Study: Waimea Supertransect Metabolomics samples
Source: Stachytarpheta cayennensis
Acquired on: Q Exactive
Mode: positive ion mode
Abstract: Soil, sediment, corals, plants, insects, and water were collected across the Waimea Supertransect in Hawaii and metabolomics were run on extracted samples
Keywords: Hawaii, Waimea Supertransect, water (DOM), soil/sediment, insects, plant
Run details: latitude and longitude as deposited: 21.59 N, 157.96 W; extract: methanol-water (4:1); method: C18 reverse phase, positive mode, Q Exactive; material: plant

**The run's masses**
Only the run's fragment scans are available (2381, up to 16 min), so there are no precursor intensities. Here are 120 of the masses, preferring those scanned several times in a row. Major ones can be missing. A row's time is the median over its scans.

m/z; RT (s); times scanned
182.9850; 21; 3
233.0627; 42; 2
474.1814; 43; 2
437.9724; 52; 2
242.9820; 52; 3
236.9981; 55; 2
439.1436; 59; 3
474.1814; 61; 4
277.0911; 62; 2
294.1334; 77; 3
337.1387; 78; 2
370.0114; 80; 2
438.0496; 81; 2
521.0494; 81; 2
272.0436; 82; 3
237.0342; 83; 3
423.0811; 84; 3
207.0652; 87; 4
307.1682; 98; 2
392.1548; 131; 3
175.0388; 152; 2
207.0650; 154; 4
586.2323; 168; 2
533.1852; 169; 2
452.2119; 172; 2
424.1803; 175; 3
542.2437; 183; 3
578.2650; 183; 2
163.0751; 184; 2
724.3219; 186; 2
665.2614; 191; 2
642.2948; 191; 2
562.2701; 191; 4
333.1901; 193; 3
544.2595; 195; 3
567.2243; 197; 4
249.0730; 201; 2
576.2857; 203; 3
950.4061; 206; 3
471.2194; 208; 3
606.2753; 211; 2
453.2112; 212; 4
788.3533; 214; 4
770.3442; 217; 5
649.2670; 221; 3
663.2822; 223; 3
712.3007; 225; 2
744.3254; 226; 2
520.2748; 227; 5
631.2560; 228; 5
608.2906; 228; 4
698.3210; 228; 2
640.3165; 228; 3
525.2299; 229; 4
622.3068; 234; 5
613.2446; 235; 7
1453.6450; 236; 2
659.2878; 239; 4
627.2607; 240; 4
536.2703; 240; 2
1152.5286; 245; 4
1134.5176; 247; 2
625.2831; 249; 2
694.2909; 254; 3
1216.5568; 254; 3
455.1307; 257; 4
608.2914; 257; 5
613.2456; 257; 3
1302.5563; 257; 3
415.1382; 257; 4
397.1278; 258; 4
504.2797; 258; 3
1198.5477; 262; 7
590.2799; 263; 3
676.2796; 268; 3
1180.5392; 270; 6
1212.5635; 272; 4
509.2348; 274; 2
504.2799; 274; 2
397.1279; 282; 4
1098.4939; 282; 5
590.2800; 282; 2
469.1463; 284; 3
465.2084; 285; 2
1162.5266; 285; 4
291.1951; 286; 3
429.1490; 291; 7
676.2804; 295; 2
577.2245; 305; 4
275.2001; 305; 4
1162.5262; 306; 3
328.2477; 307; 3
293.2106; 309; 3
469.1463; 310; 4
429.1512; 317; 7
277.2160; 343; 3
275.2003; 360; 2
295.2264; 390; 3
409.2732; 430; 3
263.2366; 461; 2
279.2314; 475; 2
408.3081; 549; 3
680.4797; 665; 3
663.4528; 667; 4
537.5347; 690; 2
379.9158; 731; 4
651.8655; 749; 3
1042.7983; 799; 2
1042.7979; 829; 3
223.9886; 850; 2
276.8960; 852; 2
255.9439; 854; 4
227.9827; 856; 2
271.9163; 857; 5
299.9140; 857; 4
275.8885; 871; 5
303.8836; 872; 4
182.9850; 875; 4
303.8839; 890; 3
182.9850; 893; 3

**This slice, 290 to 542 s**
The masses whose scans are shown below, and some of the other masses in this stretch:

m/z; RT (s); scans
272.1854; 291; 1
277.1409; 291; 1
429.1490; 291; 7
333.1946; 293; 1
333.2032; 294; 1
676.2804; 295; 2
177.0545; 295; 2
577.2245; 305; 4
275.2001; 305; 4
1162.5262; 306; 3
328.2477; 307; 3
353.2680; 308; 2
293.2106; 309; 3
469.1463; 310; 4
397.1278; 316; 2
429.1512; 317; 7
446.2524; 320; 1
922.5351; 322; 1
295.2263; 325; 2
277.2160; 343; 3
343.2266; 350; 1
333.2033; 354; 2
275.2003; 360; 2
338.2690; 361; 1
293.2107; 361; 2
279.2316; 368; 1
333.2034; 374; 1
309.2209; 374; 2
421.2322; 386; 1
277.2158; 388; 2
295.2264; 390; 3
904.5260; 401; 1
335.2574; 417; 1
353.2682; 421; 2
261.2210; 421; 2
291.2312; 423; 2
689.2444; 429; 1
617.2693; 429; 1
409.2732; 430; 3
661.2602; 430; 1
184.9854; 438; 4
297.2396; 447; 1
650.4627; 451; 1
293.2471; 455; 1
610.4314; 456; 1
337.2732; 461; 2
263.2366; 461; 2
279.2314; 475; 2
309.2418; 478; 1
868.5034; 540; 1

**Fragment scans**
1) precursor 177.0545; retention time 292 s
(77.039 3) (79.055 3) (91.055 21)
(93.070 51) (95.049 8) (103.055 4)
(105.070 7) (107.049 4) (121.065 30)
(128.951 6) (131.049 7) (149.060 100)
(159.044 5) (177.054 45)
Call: Composition C10H9O3+; not identified further. Likely class: Benzofurans.
Annotated peaks: 91.055 C7H7+ | 93.070 C7H9+ | 95.049 C6H7O+ | 103.055 C8H7+ | 105.070 C8H9+ | 107.049 C7H7O+ | 121.065 C8H9O+ | 131.049 C9H7O+ | 149.060 C9H9O2+ | 159.044 C10H7O2+ | 177.054 C10H9O3+ (precursor)

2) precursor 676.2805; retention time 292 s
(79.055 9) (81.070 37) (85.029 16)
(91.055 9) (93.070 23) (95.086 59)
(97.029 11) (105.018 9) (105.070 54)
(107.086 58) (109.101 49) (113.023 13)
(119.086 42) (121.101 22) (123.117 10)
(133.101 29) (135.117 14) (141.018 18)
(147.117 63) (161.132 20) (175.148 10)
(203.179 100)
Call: C30H46NO16+; most likely C30H42O16 as [M+NH4]+. No structure assigned.
Annotated peaks: 79.055 C6H7+ | 81.070 C6H9+ | 85.029 C4H5O2+ | 91.055 C7H7+ | 93.070 C7H9+ | 95.086 C7H11+ | 97.029 C5H5O2+ | 105.018 C3H5O4+ | 105.070 C8H9+ | 107.086 C8H11+ | 109.101 C8H13+ | 113.023 C5H5O3+ | 119.086 C9H11+ | 121.101 C9H13+ | 123.117 C9H15+ | 133.101 C10H13+ | 135.117 C10H15+ | 141.018 C6H5O4+ | 147.117 C11H15+ | 161.132 C12H17+ | 175.148 C13H19+ | 203.179 C15H23+

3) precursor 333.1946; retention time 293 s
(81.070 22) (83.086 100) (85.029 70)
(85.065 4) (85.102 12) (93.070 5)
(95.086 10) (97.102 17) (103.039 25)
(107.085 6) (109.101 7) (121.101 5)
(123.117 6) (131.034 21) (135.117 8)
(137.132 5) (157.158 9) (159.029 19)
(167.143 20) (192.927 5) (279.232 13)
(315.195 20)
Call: Small ions: 167.143 C11H19O+, 135.117 C10H15+, 123.117 C9H15+, 121.101 C9H13+, 109.101 C8H13+, 107.085 C8H11+, 103.039 C4H7O3+, 97.102 C7H13+, 95.086 C7H11+, 93.070 C7H9+, 85.102 C6H13+, 85.029 C4H5O2+, 83.086 C6H11+, 81.070 C6H9+.

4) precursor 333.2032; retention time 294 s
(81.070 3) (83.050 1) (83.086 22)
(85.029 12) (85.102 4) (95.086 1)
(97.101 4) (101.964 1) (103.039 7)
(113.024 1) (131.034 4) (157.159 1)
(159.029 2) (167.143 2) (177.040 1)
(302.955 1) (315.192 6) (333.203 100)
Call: Composition C18H30NaO4+; not identified further. Another ion of the same compound would help confirm this.
Annotated peaks: 81.070 C6H9+ | 83.086 C6H11+ | 85.029 C4H5O2+ | 85.102 C6H13+ | 95.086 C7H11+ | 97.101 C7H13+ | 103.039 C4H7O3+ | 113.024 C5H5O3+ | 131.034 C5H7O4+ | 157.159 C10H21O+ | 167.143 C11H19O+ | 333.203 C18H30NaO4+ (precursor)

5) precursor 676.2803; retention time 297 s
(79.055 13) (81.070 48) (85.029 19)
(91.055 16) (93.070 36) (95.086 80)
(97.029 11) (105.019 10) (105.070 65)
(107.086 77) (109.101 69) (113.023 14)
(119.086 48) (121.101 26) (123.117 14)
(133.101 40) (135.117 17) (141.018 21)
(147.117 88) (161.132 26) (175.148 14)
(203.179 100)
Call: C30H46NO16+; most likely C30H42O16 as [M+NH4]+. No structure assigned.
Annotated peaks: 79.055 C6H7+ | 81.070 C6H9+ | 85.029 C4H5O2+ | 91.055 C7H7+ | 93.070 C7H9+ | 95.086 C7H11+ | 97.029 C5H5O2+ | 105.019 C3H5O4+ | 105.070 C8H9+ | 107.086 C8H11+ | 109.101 C8H13+ | 113.023 C5H5O3+ | 119.086 C9H11+ | 121.101 C9H13+ | 123.117 C9H15+ | 133.101 C10H13+ | 135.117 C10H15+ | 141.018 C6H5O4+ | 147.117 C11H15+ | 161.132 C12H17+ | 175.148 C13H19+ | 203.179 C15H23+

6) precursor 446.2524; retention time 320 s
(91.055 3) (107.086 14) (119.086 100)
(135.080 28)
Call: C25H36NO6+; most likely C25H32O6 as [M+NH4]+. No structure assigned.
Candidates for C25H32O6 [M+NH4]+, with the chance of each: Cc1ccc(C2OC(C(O)CO)C3OC(c4ccc(C)c(C)c4)OC(C)C3O2)cc1C, p=13% | Cc1ccc(C2OC3COC(c4ccc(C(C)C)cc4)OC3C(C(O)CO)O2)cc1C, p=9% | Cc1ccc(C2OCC3OC(c4ccc(C(C)C)cc4)OC(C(O)CO)C3O2)cc1C, p=5% | something else, p=73%
Annotated peaks: 107.086 C8H11+ | 119.086 C9H11+ | 135.080 C9H11O+

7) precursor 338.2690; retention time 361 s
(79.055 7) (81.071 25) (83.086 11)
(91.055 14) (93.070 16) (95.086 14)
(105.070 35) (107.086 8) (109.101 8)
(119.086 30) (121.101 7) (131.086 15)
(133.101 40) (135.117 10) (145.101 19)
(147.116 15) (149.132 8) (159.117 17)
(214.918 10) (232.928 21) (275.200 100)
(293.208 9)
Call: Composition C20H36NO3+; not identified further.
Annotated peaks: 79.055 C6H7+ | 81.071 C6H9+ | 83.086 C6H11+ | 91.055 C7H7+ | 93.070 C7H9+ | 95.086 C7H11+ | 105.070 C8H9+ | 107.086 C8H11+ | 109.101 C8H13+ | 119.086 C9H11+ | 121.101 C9H13+ | 131.086 C10H11+ | 133.101 C10H13+ | 135.117 C10H15+ | 145.101 C11H13+ | 147.116 C11H15+ | 149.132 C11H17+ | 159.117 C12H15+ | 275.200 C18H27O2+

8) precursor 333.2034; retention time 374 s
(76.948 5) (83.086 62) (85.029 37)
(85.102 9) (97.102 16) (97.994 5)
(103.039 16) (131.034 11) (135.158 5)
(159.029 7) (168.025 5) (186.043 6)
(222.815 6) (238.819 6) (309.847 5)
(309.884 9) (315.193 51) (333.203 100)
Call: Composition C18H30NaO4+; not identified further. Another ion of the same compound would help confirm this.
Annotated peaks: 83.086 C6H11+ | 85.029 C4H5O2+ | 85.102 C6H13+ | 97.102 C7H13+ | 103.039 C4H7O3+ | 131.034 C5H7O4+ | 315.193 C18H28NaO3+ | 333.203 C18H30NaO4+ (precursor)

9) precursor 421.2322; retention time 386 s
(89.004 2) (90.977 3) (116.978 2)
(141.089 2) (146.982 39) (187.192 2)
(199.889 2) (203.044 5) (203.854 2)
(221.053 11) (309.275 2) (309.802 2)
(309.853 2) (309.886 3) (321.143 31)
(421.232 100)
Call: Putatively Tri(butoxyethyl)phosphate (C18H39O7P, [M+Na]+): CCCCOCCOP(=O)(OCCOCCCC)OCCOCCCC Regioisomers cannot be ruled out by MS2. Compound class: Organic acids and derivatives > Organic phosphoric acids and derivatives.
Annotated peaks: 141.089 C6H14NaO2+ | 146.982 C2H5NaO4P+ | 203.044 C6H13NaO4P+ | 421.232 C18H39NaO7P+ (precursor)

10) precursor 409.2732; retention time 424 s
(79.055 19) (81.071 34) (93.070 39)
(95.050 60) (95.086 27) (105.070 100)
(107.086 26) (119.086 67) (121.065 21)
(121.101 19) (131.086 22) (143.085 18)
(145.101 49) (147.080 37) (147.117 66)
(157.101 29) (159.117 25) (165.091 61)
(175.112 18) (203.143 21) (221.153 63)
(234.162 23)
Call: C27H37O3+; most likely C27H36O3 as [M+H]+. No structure assigned.
Candidates for C27H36O3 [M+H]+, with the chance of each: Apo-10'-violaxanthal, CC(C=CC=O)=CC=CC=C(C)C=CC=C(C)C=CC12OC1(C)CC(O)CC2(C)C, p=23% | CC(C=CC=O)=CC=CC=C(C)C=CC=C(C)C1C=C2C(C)(C)CC(O)CC2(C)O1 (in silico), p=5% | CC(=O)CCCC(C)(C)C(=O)C=CC(C)=CC=CC(C)=CC=CC=C(C)C=CC=O, p=3% | something else, p=69%
Annotated peaks: 79.055 C6H7+ | 81.071 C6H9+ | 93.070 C7H9+ | 95.050 C6H7O+ | 95.086 C7H11+ | 105.070 C8H9+ | 107.086 C8H11+ | 119.086 C9H11+ | 121.065 C8H9O+ | 121.101 C9H13+ | 131.086 C10H11+ | 143.085 C11H11+ | 145.101 C11H13+ | 147.080 C10H11O+ | 147.117 C11H15+ | 157.101 C12H13+ | 159.117 C12H15+ | 165.091 C10H13O2+ | 175.112 C12H15O+ | 203.143 C14H19O+ | 221.153 C14H21O2+ | 234.162 C15H22O2+•

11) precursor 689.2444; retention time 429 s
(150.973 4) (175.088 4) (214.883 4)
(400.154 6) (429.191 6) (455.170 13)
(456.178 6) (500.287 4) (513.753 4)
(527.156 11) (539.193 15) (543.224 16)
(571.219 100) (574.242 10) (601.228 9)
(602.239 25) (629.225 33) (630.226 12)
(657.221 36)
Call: Precursor loses CH4O to 657.221, C2H4O2 to 629.225. Ranked ion formulas (unconfirmed): C35H37N4O11+ 0.13.

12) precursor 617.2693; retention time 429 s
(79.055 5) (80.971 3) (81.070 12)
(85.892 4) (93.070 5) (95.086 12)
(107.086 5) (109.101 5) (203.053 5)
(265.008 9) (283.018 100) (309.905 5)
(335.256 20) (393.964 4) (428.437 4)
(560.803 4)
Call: A weak lead: LPI 18:3, C27H47O12P, [M+Na]+.
Annotated peaks: 79.055 C6H7+ | 81.070 C6H9+ | 93.070 C7H9+ | 95.086 C7H11+ | 107.086 C8H11+ | 109.101 C8H13+ | 203.053 C6H12NaO6+ | 265.008 C6H11NaO8P+ | 283.018 C6H13NaO9P+ | 335.256 C19H36NaO3+

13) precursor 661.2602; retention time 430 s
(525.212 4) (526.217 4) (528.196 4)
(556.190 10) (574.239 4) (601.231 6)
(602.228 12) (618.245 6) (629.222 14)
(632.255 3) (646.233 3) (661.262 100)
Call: Ion formula probably C36H38N4NaO7+. Another ion of the same compound would help confirm this.

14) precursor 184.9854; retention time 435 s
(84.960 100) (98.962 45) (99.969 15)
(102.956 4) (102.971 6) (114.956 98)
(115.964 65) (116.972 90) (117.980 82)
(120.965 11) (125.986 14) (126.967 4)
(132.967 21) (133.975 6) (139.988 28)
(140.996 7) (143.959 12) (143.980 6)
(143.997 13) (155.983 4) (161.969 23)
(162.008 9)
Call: Likely inorganic or metal-containing ion.

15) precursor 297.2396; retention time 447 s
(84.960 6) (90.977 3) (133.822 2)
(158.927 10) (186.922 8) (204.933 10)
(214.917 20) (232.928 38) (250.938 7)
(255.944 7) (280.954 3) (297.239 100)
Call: Likely inorganic or metal-containing ion.

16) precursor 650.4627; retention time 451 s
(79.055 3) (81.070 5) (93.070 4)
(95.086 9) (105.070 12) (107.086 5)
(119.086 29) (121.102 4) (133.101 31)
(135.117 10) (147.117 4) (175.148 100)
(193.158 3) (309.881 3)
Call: C37H64NO8+; most likely C37H60O8 as [M+NH4]+. No structure assigned.
Annotated peaks: 81.070 C6H9+ | 93.070 C7H9+ | 95.086 C7H11+ | 105.070 C8H9+ | 107.086 C8H11+ | 119.086 C9H11+ | 133.101 C10H13+ | 135.117 C10H15+ | 147.117 C11H15+ | 175.148 C13H19+

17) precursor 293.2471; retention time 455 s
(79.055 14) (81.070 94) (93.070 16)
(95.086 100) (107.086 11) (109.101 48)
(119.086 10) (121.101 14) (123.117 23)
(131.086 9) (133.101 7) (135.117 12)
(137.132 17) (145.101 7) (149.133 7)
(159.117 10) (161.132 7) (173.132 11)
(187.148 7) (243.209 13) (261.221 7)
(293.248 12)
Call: A weak lead: FA 18:3 methyl ester, C19H32O2, [M+H]+.
Annotated peaks: 79.055 C6H7+ | 81.070 C6H9+ | 93.070 C7H9+ | 95.086 C7H11+ | 107.086 C8H11+ | 109.101 C8H13+ | 119.086 C9H11+ | 121.101 C9H13+ | 123.117 C9H15+ | 131.086 C10H11+ | 133.101 C10H13+ | 135.117 C10H15+ | 137.132 C10H17+ | 145.101 C11H13+ | 149.133 C11H17+ | 159.117 C12H15+ | 161.132 C12H17+ | 261.221 C18H29O+ | 293.248 C19H33O2+ (precursor)

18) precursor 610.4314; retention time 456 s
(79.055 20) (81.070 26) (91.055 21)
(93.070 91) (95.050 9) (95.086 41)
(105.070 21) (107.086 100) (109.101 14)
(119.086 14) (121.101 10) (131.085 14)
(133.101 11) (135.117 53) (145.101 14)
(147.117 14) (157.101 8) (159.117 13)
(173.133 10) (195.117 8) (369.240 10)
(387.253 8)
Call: C34H60NO8+; most likely C34H56O8 as [M+NH4]+. No structure assigned.
Annotated peaks: 79.055 C6H7+ | 81.070 C6H9+ | 91.055 C7H7+ | 93.070 C7H9+ | 95.050 C6H7O+ | 95.086 C7H11+ | 105.070 C8H9+ | 107.086 C8H11+ | 109.101 C8H13+ | 119.086 C9H11+ | 121.101 C9H13+ | 131.085 C10H11+ | 133.101 C10H13+ | 135.117 C10H15+ | 145.101 C11H13+ | 147.117 C11H15+ | 157.101 C12H13+ | 159.117 C12H15+ | 173.133 C13H17+ | 195.117 C15H15+

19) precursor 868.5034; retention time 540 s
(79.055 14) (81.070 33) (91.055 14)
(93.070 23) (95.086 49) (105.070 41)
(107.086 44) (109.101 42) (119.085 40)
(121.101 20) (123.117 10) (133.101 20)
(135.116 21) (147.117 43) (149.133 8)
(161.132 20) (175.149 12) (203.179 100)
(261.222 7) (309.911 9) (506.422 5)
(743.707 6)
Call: Composition C45H74NO15+; not identified further.
Annotated peaks: 79.055 C6H7+ | 81.070 C6H9+ | 91.055 C7H7+ | 93.070 C7H9+ | 95.086 C7H11+ | 105.070 C8H9+ | 107.086 C8H11+ | 109.101 C8H13+ | 119.085 C9H11+ | 121.101 C9H13+ | 123.117 C9H15+ | 133.101 C10H13+ | 135.116 C10H15+ | 147.117 C11H15+ | 149.133 C11H17+ | 161.132 C12H17+ | 175.149 C13H19+ | 203.179 C15H23+ | 261.222 C18H29O+ | 506.422 C31H56NO4+

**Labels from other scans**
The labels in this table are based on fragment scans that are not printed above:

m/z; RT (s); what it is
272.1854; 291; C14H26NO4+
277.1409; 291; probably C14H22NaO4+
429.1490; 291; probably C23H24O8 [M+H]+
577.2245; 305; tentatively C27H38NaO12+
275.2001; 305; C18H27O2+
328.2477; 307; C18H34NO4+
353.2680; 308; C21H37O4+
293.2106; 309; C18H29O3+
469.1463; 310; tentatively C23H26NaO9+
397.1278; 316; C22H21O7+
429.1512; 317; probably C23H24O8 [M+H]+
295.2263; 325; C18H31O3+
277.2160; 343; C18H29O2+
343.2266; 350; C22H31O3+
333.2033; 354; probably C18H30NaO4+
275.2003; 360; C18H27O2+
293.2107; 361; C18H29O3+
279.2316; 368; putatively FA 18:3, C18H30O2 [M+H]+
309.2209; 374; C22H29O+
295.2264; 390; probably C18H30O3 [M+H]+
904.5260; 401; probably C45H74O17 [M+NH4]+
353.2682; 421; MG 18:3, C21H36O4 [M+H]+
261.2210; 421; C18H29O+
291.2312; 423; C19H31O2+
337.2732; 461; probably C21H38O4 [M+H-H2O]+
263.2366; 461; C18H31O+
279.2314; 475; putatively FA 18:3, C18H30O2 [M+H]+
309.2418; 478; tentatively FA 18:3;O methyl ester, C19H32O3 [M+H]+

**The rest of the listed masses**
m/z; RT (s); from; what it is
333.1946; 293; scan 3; unknown
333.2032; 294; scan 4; probably C18H30NaO4+
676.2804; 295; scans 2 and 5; probably C30H42O16 [M+NH4]+
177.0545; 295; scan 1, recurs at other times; C10H9O3+ (perhaps background, or a peak's tail)
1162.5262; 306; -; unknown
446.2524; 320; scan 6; probably C25H32O6 [M+NH4]+
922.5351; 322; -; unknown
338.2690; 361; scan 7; C20H36NO3+
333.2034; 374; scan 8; probably C18H30NaO4+
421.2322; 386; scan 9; putatively Tri(butoxyethyl)phosphate, C18H39O7P [M+Na]+, usually a lab contaminant
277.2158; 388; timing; probably [M+H-H2O]+ of the molecule that gives 295.2264 (C18H30O3)
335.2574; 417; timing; probably [M+H-H2O]+ of the molecule that gives 353.2682 (MG 18:3)
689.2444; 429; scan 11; unknown
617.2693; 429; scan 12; tentatively LPI 18:3, C27H47O12P [M+Na]+
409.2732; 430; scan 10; probably C27H36O3 [M+H]+
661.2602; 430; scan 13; tentatively C36H38N4NaO7+
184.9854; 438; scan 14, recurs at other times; probably an inorganic or metal-containing ion (perhaps background, or a peak's tail)
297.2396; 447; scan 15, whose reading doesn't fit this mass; unknown
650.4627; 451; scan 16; probably C37H60O8 [M+NH4]+
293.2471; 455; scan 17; tentatively FA 18:3 methyl ester, C19H32O2 [M+H]+
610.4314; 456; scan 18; probably C34H56O8 [M+NH4]+
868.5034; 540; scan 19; C45H74NO15+

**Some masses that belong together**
- At 390 s, 2 masses probably come from one molecule, C18H30O3: 295.2264 [M+H]+ and 277.2158 [M+H-H2O]+.
- At 421 s, 2 masses probably come from one molecule, MG 18:3 (C21H36O4): 353.2682 [M+H]+ and 335.2574 [M+H-H2O]+.